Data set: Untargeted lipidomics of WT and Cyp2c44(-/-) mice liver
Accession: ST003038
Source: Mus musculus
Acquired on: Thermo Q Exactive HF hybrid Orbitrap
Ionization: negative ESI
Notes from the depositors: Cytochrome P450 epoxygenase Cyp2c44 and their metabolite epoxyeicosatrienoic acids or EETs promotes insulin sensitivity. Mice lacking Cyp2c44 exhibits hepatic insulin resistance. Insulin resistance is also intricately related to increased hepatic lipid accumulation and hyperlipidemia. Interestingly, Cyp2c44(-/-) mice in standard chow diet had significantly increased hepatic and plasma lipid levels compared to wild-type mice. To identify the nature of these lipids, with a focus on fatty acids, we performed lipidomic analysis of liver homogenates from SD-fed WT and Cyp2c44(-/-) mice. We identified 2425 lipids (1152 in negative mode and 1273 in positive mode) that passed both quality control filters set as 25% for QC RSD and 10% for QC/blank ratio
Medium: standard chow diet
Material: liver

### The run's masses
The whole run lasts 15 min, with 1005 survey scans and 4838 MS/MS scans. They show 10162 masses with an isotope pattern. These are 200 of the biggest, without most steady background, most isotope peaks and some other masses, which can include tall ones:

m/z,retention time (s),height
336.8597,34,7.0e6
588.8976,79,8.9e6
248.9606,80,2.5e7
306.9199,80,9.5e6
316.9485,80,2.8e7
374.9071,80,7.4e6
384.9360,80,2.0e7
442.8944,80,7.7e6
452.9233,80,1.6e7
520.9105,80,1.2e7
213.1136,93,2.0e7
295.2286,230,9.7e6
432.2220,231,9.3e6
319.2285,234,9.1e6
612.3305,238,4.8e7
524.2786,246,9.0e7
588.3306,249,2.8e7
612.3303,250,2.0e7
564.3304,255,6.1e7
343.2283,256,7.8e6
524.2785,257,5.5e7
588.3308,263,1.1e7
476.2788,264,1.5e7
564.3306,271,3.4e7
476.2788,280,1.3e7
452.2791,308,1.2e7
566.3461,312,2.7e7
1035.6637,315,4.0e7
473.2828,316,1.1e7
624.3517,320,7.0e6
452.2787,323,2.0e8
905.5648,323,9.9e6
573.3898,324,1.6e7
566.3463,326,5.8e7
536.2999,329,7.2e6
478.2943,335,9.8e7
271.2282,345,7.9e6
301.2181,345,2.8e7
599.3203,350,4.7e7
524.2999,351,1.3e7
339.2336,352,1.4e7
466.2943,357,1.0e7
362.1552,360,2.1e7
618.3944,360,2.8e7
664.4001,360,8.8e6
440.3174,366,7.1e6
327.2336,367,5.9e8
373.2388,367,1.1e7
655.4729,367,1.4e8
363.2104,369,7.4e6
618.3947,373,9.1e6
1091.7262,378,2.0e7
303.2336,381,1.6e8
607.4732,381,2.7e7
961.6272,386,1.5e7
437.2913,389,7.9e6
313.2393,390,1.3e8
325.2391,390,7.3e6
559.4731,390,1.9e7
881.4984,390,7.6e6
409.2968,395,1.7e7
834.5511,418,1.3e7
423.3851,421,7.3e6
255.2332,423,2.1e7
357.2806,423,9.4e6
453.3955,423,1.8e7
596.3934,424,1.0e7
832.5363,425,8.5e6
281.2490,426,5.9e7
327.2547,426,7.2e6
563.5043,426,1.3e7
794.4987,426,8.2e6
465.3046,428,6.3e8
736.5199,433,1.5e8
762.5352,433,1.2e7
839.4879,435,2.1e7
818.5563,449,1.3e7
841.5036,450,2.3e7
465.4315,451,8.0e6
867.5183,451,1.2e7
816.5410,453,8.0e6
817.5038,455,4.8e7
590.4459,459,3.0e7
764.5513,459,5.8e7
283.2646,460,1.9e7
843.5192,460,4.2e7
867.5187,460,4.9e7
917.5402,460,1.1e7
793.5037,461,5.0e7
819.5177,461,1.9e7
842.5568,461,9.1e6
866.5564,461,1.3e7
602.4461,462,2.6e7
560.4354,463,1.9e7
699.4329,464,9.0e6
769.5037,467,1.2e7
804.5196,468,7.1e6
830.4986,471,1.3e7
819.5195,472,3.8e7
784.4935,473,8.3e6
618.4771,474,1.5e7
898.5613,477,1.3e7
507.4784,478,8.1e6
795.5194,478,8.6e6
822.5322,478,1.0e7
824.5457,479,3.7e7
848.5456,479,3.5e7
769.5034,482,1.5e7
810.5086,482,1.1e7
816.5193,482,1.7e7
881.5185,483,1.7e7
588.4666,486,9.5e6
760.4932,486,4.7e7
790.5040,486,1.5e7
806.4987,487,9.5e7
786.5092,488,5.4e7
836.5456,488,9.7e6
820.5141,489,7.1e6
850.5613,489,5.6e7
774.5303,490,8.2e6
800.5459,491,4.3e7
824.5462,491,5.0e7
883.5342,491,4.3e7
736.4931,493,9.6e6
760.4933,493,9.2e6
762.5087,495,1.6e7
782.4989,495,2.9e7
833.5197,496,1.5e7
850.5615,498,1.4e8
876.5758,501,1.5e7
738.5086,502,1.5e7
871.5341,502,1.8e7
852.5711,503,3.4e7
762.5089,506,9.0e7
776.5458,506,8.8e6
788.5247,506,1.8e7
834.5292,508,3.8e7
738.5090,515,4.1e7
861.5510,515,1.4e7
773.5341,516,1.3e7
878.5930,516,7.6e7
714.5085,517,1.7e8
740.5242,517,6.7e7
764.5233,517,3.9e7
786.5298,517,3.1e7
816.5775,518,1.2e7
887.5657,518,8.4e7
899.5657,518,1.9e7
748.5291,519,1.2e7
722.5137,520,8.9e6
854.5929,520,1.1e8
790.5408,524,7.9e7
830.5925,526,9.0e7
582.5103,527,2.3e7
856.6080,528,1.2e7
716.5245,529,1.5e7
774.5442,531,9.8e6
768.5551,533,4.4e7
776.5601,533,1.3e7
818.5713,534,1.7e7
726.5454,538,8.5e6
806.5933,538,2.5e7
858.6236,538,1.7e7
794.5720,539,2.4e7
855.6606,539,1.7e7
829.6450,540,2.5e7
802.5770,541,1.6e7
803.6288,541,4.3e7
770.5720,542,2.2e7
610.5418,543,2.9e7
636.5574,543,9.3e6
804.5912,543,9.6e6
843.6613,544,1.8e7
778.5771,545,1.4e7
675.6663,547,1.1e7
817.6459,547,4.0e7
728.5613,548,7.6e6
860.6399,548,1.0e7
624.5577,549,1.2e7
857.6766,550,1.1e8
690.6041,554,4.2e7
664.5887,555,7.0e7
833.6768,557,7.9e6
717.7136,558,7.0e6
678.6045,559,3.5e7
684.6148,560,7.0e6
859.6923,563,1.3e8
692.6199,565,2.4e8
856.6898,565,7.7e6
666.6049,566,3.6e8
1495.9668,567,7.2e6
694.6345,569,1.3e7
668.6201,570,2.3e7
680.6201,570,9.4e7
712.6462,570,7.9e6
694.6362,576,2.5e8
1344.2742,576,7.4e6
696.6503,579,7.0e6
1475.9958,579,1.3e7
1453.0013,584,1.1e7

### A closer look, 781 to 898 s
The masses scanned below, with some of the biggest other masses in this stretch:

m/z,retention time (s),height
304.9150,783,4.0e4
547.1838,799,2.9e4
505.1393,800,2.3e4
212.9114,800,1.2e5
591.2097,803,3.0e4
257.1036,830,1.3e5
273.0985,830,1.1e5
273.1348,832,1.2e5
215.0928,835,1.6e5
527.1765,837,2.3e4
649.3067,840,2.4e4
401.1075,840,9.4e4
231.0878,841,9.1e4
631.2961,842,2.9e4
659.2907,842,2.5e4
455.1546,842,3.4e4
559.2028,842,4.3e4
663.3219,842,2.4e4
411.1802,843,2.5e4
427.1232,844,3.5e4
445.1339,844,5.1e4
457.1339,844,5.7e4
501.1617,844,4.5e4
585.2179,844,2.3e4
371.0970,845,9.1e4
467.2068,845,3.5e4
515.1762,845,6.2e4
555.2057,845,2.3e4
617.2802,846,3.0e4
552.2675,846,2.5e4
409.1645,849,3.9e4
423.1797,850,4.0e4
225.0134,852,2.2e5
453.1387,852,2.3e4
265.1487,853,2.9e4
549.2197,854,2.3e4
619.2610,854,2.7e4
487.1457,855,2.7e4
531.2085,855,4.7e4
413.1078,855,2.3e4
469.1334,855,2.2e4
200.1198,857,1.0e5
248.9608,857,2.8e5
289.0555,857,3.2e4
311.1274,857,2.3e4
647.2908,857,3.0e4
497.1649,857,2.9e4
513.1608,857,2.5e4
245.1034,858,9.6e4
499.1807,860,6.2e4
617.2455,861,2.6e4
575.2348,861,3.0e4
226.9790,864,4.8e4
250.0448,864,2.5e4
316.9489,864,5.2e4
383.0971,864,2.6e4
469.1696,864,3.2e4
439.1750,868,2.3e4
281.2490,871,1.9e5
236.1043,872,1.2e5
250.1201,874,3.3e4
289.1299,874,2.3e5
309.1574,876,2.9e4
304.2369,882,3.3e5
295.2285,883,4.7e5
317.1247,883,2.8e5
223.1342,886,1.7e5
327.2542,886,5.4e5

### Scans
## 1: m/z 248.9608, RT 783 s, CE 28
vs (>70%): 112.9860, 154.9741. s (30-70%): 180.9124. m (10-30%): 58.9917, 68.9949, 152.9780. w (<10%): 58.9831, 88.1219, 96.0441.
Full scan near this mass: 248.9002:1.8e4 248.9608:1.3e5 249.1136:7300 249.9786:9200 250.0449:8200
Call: Reads as inorganic or metal-containing ion.

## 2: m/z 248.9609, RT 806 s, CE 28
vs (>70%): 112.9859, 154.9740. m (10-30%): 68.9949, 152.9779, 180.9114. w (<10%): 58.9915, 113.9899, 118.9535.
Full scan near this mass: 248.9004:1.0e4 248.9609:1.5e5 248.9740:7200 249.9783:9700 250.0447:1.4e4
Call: Reads as inorganic or metal-containing ion.

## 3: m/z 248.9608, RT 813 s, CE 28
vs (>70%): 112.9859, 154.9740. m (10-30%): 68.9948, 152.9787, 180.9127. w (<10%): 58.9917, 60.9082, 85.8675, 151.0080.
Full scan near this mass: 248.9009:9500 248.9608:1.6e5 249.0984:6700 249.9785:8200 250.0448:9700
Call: Reads as inorganic or metal-containing ion.

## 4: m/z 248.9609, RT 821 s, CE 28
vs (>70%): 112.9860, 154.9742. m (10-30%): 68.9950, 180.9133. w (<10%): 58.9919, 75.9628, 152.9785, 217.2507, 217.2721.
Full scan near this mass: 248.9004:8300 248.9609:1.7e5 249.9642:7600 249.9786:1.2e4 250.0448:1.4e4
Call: Reads as inorganic or metal-containing ion.

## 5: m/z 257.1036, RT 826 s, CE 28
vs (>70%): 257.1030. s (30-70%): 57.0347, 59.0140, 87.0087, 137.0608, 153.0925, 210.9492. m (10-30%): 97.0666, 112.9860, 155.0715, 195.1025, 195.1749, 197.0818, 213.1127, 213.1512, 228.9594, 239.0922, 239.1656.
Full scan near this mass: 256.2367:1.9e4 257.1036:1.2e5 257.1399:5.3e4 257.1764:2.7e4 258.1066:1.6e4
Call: Composition C12H17O6-; not identified further.
Assigned peaks: 57.0347 = C3H5O-; 59.0140 = C2H3O2-; 87.0087 = C3H3O3-; 97.0666 = C6H9O-; 137.0608 = C8H9O2-; 153.0925 = C9H13O2-; 155.0715 = C8H11O3-; 195.1025 = C11H15O3- (loss of CH2O3); 197.0818 = C10H13O4- (loss of C2H4O2); 213.1127 = C11H17O4- (loss of CO2); 239.0922 = C12H15O5- (loss of H2O); 257.1030 = C12H17O6- (precursor)

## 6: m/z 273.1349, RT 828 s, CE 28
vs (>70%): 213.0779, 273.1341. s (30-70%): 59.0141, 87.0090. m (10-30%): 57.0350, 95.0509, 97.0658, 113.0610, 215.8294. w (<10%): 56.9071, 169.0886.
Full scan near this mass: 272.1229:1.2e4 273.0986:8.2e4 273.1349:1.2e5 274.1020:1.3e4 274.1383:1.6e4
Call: Composition C13H21O6-; not identified further.
Assigned peaks: 57.0350 = C3H5O-; 59.0141 = C2H3O2-; 87.0090 = C3H3O3-; 95.0509 = C6H7O-; 97.0658 = C6H9O-; 113.0610 = C6H9O2-; 213.0779 = C10H13O5- (loss of C3H8O); 273.1341 = C13H21O6- (precursor)

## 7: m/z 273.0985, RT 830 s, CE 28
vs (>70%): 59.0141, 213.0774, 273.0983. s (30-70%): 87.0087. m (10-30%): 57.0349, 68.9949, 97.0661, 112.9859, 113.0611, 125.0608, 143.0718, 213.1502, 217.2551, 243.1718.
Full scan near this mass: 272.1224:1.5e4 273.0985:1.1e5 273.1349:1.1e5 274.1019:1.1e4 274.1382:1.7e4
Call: Composition C12H17O7-; not identified further.
Assigned peaks: 57.0349 = C3H5O-; 59.0141 = C2H3O2-; 87.0087 = C3H3O3-; 97.0661 = C6H9O-; 113.0611 = C6H9O2-; 125.0608 = C7H9O2-; 143.0718 = C7H11O3-; 213.0774 = C10H13O5- (loss of C2H4O2); 273.0983 = C12H17O7- (precursor)

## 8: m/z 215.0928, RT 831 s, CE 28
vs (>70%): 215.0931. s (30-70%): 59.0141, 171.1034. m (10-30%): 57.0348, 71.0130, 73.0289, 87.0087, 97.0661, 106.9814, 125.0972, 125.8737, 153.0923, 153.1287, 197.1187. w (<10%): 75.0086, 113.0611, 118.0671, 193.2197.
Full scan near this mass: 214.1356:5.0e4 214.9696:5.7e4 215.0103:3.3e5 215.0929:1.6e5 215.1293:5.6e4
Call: Composition C10H15O5-; not identified further.
Assigned peaks: 57.0348 = C3H5O-; 59.0141 = C2H3O2-; 71.0130 = C3H3O2-; 73.0289 = C3H5O2-; 75.0086 = C2H3O3-; 87.0087 = C3H3O3-; 97.0661 = C6H9O-; 113.0611 = C6H9O2-; 125.0972 = C8H13O- (loss of C2H2O4); 153.0923 = C9H13O2- (loss of CH2O3); 171.1034 = C9H15O3- (loss of CO2); 215.0931 = C10H15O5- (precursor)

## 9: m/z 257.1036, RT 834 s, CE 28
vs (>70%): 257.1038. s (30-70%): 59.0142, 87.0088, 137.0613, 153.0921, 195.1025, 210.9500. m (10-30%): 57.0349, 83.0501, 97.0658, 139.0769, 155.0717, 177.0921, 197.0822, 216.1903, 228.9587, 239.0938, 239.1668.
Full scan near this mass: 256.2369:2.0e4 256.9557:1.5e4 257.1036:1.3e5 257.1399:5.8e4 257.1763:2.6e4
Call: Composition C12H17O6-; not identified further.
Assigned peaks: 57.0349 = C3H5O-; 59.0142 = C2H3O2-; 83.0501 = C5H7O-; 87.0088 = C3H3O3-; 97.0658 = C6H9O-; 137.0613 = C8H9O2-; 139.0769 = C8H11O2-; 153.0921 = C9H13O2-; 155.0717 = C8H11O3-; 177.0921 = C11H13O2- (loss of CH4O4); 195.1025 = C11H15O3- (loss of CH2O3); 197.0822 = C10H13O4- (loss of C2H4O2); 239.0938 = C12H15O5- (loss of H2O); 257.1038 = C12H17O6- (precursor)

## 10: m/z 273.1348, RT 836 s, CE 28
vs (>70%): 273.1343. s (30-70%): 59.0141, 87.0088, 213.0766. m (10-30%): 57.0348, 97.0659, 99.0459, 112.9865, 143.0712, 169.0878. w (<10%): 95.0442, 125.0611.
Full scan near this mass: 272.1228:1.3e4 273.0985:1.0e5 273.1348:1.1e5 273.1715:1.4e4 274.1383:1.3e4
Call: Composition C13H21O6-; not identified further.
Assigned peaks: 57.0348 = C3H5O-; 59.0141 = C2H3O2-; 87.0088 = C3H3O3-; 97.0659 = C6H9O-; 99.0459 = C5H7O2-; 125.0611 = C7H9O2-; 143.0712 = C7H11O3-; 169.0878 = C9H13O3-; 213.0766 = C10H13O5- (loss of C3H8O); 273.1343 = C13H21O6- (precursor)

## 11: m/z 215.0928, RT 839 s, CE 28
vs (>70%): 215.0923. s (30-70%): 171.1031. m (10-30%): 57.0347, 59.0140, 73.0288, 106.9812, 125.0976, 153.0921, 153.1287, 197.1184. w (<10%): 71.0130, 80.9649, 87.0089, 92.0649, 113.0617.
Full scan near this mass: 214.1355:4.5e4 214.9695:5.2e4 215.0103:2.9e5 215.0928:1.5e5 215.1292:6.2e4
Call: Composition C10H15O5-; not identified further.
Assigned peaks: 57.0347 = C3H5O-; 59.0140 = C2H3O2-; 71.0130 = C3H3O2-; 73.0288 = C3H5O2-; 87.0089 = C3H3O3-; 113.0617 = C6H9O2-; 125.0976 = C8H13O- (loss of C2H2O4); 153.0921 = C9H13O2- (loss of CH2O3); 171.1031 = C9H15O3- (loss of CO2); 215.0923 = C10H15O5- (precursor)

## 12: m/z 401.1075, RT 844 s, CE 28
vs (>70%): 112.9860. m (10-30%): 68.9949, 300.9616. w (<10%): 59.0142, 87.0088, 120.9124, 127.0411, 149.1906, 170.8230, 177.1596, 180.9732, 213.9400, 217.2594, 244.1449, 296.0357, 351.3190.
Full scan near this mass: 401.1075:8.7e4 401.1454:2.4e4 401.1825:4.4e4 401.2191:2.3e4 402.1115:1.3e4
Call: Composition C15H20F3O9-; not identified further. Another ion of the same compound would help confirm this.
Assigned peaks: 59.0142 = C2H3O2-; 87.0088 = C3H3O3-; 112.9860 = C2F3O2-

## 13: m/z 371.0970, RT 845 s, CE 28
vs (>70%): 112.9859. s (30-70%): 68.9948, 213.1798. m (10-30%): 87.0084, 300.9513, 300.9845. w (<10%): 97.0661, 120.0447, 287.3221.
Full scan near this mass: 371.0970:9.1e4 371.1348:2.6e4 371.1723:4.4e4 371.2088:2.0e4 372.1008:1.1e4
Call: Composition C14H18F3O8-; not identified further. Another ion of the same compound would help confirm this.
Assigned peaks: 87.0084 = C3H3O3-; 97.0661 = C6H9O-; 112.9859 = C2F3O2-

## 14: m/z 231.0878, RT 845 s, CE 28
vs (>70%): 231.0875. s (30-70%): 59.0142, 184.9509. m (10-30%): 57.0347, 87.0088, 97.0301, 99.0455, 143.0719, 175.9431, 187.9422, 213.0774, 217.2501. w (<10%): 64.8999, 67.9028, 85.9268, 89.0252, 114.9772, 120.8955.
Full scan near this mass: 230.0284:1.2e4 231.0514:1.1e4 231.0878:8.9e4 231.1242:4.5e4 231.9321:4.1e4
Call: Composition C10H15O6-; not identified further. This scan alone may not settle the call.

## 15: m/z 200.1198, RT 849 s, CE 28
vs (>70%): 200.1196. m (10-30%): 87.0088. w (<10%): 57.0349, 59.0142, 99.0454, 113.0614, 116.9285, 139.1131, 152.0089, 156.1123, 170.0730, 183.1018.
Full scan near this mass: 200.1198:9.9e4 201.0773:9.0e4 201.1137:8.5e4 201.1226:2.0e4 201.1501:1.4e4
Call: Fragments with one fitting formula: 139.1131 C9H15O-.

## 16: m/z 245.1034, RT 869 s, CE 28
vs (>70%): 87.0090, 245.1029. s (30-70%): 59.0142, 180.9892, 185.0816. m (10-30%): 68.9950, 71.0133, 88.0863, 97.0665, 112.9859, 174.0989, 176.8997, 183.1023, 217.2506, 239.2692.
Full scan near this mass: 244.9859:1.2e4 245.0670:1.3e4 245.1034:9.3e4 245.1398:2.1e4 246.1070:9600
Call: Composition C11H17O6-; not identified further. This scan alone may not settle the call.
Assigned peaks: 59.0142 = C2H3O2-; 71.0133 = C3H3O2-; 87.0090 = C3H3O3-; 97.0665 = C6H9O-; 183.1023 = C10H15O3- (loss of CH2O3); 185.0816 = C9H13O4- (loss of C2H4O2); 245.1029 = C11H17O6- (precursor)

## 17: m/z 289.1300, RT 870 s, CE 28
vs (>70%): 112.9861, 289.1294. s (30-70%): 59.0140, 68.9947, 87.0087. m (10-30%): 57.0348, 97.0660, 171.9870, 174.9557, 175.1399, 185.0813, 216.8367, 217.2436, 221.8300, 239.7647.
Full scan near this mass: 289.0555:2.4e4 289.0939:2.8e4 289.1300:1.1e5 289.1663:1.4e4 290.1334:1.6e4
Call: Composition C13H21O7-; not identified further. This scan alone may not settle the call.

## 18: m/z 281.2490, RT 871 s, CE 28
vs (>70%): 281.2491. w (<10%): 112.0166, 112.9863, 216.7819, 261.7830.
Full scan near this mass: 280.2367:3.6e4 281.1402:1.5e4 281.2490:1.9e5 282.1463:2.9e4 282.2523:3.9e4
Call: Composition C18H33O2-; not identified further.

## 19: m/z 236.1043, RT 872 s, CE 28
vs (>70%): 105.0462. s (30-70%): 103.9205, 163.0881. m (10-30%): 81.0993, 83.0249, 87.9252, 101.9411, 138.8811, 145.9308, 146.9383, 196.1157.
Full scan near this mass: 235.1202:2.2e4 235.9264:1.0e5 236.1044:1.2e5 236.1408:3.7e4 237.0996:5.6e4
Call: Fragments with one fitting formula: 105.0462 C6H5N2-, 83.0249 C3H3N2O-. The spectrum may be mixed.

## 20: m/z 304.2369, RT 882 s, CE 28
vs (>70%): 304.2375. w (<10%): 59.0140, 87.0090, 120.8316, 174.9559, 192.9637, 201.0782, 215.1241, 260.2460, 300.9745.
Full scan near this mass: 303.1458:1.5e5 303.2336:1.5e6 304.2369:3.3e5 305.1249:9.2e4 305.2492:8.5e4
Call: Composition C20H31O2-; not identified further. What was isolated is the M+1 isotope of that ion.

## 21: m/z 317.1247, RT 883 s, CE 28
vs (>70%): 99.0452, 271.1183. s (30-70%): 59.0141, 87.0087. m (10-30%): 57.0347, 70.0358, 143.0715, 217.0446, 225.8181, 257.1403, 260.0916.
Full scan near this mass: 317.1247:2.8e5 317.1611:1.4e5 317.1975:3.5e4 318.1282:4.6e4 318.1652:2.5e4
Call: Composition C14H21O8-; not identified further.
Assigned peaks: 57.0347 = C3H5O-; 59.0141 = C2H3O2-; 87.0087 = C3H3O3-; 99.0452 = C5H7O2-; 143.0715 = C7H11O3-; 260.0916 = C11H16O7-•; 271.1183 = C13H19O6- (loss of CH2O2)

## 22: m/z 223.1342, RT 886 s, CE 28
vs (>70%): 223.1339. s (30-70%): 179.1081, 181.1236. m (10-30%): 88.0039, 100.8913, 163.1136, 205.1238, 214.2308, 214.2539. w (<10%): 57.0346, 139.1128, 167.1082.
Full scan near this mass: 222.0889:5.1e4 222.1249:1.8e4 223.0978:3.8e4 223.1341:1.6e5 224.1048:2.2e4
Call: Composition C13H19O3-; not identified further.
Assigned peaks: 57.0346 = C3H5O-; 139.1128 = C9H15O- (loss of C4H4O2); 163.1136 = C11H15O- (loss of C2H4O2); 167.1082 = C10H15O2- (loss of C3H4O); 179.1081 = C11H15O2- (loss of C2H4O); 181.1236 = C11H17O2- (loss of C2H2O); 205.1238 = C13H17O2- (loss of H2O); 223.1339 = C13H19O3- (precursor)

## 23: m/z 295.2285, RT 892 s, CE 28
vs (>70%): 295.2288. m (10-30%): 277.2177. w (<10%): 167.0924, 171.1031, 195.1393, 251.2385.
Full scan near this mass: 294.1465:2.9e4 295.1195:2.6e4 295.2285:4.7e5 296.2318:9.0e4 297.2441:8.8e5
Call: Composition C18H31O3-; not identified further. Likely class: Fatty Acyls.
Assigned peaks: 171.1031 = C9H15O3-; 195.1393 = C12H19O2-; 251.2385 = C17H31O- (loss of CO2); 277.2177 = C18H29O2- (loss of H2O); 295.2288 = C18H31O3- (precursor)

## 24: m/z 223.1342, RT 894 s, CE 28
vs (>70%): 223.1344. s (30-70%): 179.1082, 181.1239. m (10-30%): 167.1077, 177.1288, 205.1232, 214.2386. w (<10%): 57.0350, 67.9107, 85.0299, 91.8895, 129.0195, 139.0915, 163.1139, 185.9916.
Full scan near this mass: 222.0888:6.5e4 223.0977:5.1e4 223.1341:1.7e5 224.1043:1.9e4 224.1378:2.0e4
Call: Composition C13H19O3-; not identified further.
Assigned peaks: 57.0350 = C3H5O-; 85.0299 = C4H5O2-; 163.1139 = C11H15O- (loss of C2H4O2); 167.1077 = C10H15O2- (loss of C3H4O); 177.1288 = C12H17O- (loss of CH2O2); 179.1082 = C11H15O2- (loss of C2H4O); 181.1239 = C11H17O2- (loss of C2H2O); 205.1232 = C13H17O2- (loss of H2O); 223.1344 = C13H19O3- (precursor)

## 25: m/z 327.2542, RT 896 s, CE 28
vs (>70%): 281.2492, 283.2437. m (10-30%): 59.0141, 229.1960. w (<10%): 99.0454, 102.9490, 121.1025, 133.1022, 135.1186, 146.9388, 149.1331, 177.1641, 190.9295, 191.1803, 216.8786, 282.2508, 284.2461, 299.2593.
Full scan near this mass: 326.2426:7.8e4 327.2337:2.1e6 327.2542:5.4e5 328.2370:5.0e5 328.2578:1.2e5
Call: Composition C19H35O4-; not identified further.
Assigned peaks: 59.0141 = C2H3O2-; 121.1025 = C9H13-; 229.1960 = C17H25-; 281.2492 = C18H33O2- (loss of CH2O2)

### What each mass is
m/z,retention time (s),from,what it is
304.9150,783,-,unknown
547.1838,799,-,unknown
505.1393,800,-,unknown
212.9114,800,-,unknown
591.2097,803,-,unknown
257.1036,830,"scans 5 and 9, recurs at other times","C12H17O6- (perhaps background, or a peak's tail)"
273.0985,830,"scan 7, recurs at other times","C12H17O7- (perhaps background, or a peak's tail)"
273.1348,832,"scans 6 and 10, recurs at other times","C13H21O6- (perhaps background, or a peak's tail)"
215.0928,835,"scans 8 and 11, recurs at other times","C10H15O5- (perhaps background, or a peak's tail)"
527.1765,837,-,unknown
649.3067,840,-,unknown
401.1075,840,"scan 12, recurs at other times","probably C15H20F3O9- (perhaps background, or a peak's tail)"
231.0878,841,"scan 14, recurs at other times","probably C10H15O6- (perhaps background, or a peak's tail)"
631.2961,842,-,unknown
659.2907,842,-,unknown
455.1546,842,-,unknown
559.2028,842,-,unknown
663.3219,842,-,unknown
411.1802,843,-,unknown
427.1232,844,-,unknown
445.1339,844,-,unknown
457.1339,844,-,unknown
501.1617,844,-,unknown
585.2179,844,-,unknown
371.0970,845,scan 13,probably C14H18F3O8-
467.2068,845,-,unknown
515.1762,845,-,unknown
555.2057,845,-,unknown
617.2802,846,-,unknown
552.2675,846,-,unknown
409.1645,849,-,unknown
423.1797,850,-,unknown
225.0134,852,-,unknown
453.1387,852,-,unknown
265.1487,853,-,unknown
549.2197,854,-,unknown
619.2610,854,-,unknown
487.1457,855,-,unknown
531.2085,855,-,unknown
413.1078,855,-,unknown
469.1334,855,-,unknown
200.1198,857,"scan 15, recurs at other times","unknown (perhaps background, or a peak's tail)"
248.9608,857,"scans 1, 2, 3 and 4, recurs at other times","probably an inorganic or metal-containing ion (perhaps background, or a peak's tail)"
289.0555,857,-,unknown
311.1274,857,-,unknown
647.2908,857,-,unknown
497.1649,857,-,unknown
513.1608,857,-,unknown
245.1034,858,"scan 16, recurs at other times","probably C11H17O6- (perhaps background, or a peak's tail)"
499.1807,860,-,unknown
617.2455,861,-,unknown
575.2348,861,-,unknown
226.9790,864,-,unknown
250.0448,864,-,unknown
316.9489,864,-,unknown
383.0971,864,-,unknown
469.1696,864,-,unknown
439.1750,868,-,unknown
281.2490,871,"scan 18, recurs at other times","probably C18H33O2- (perhaps background, or a peak's tail)"
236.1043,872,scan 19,unknown
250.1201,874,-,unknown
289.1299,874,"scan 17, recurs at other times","probably C13H21O7- (perhaps background, or a peak's tail)"
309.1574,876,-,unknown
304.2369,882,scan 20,perhaps an isotope peak of C20H31O2-
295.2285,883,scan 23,C18H31O3-
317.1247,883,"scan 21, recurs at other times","C14H21O8- (perhaps background, or a peak's tail)"
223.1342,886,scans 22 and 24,C13H19O3-
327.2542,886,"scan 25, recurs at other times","C19H35O4- (perhaps background, or a peak's tail)"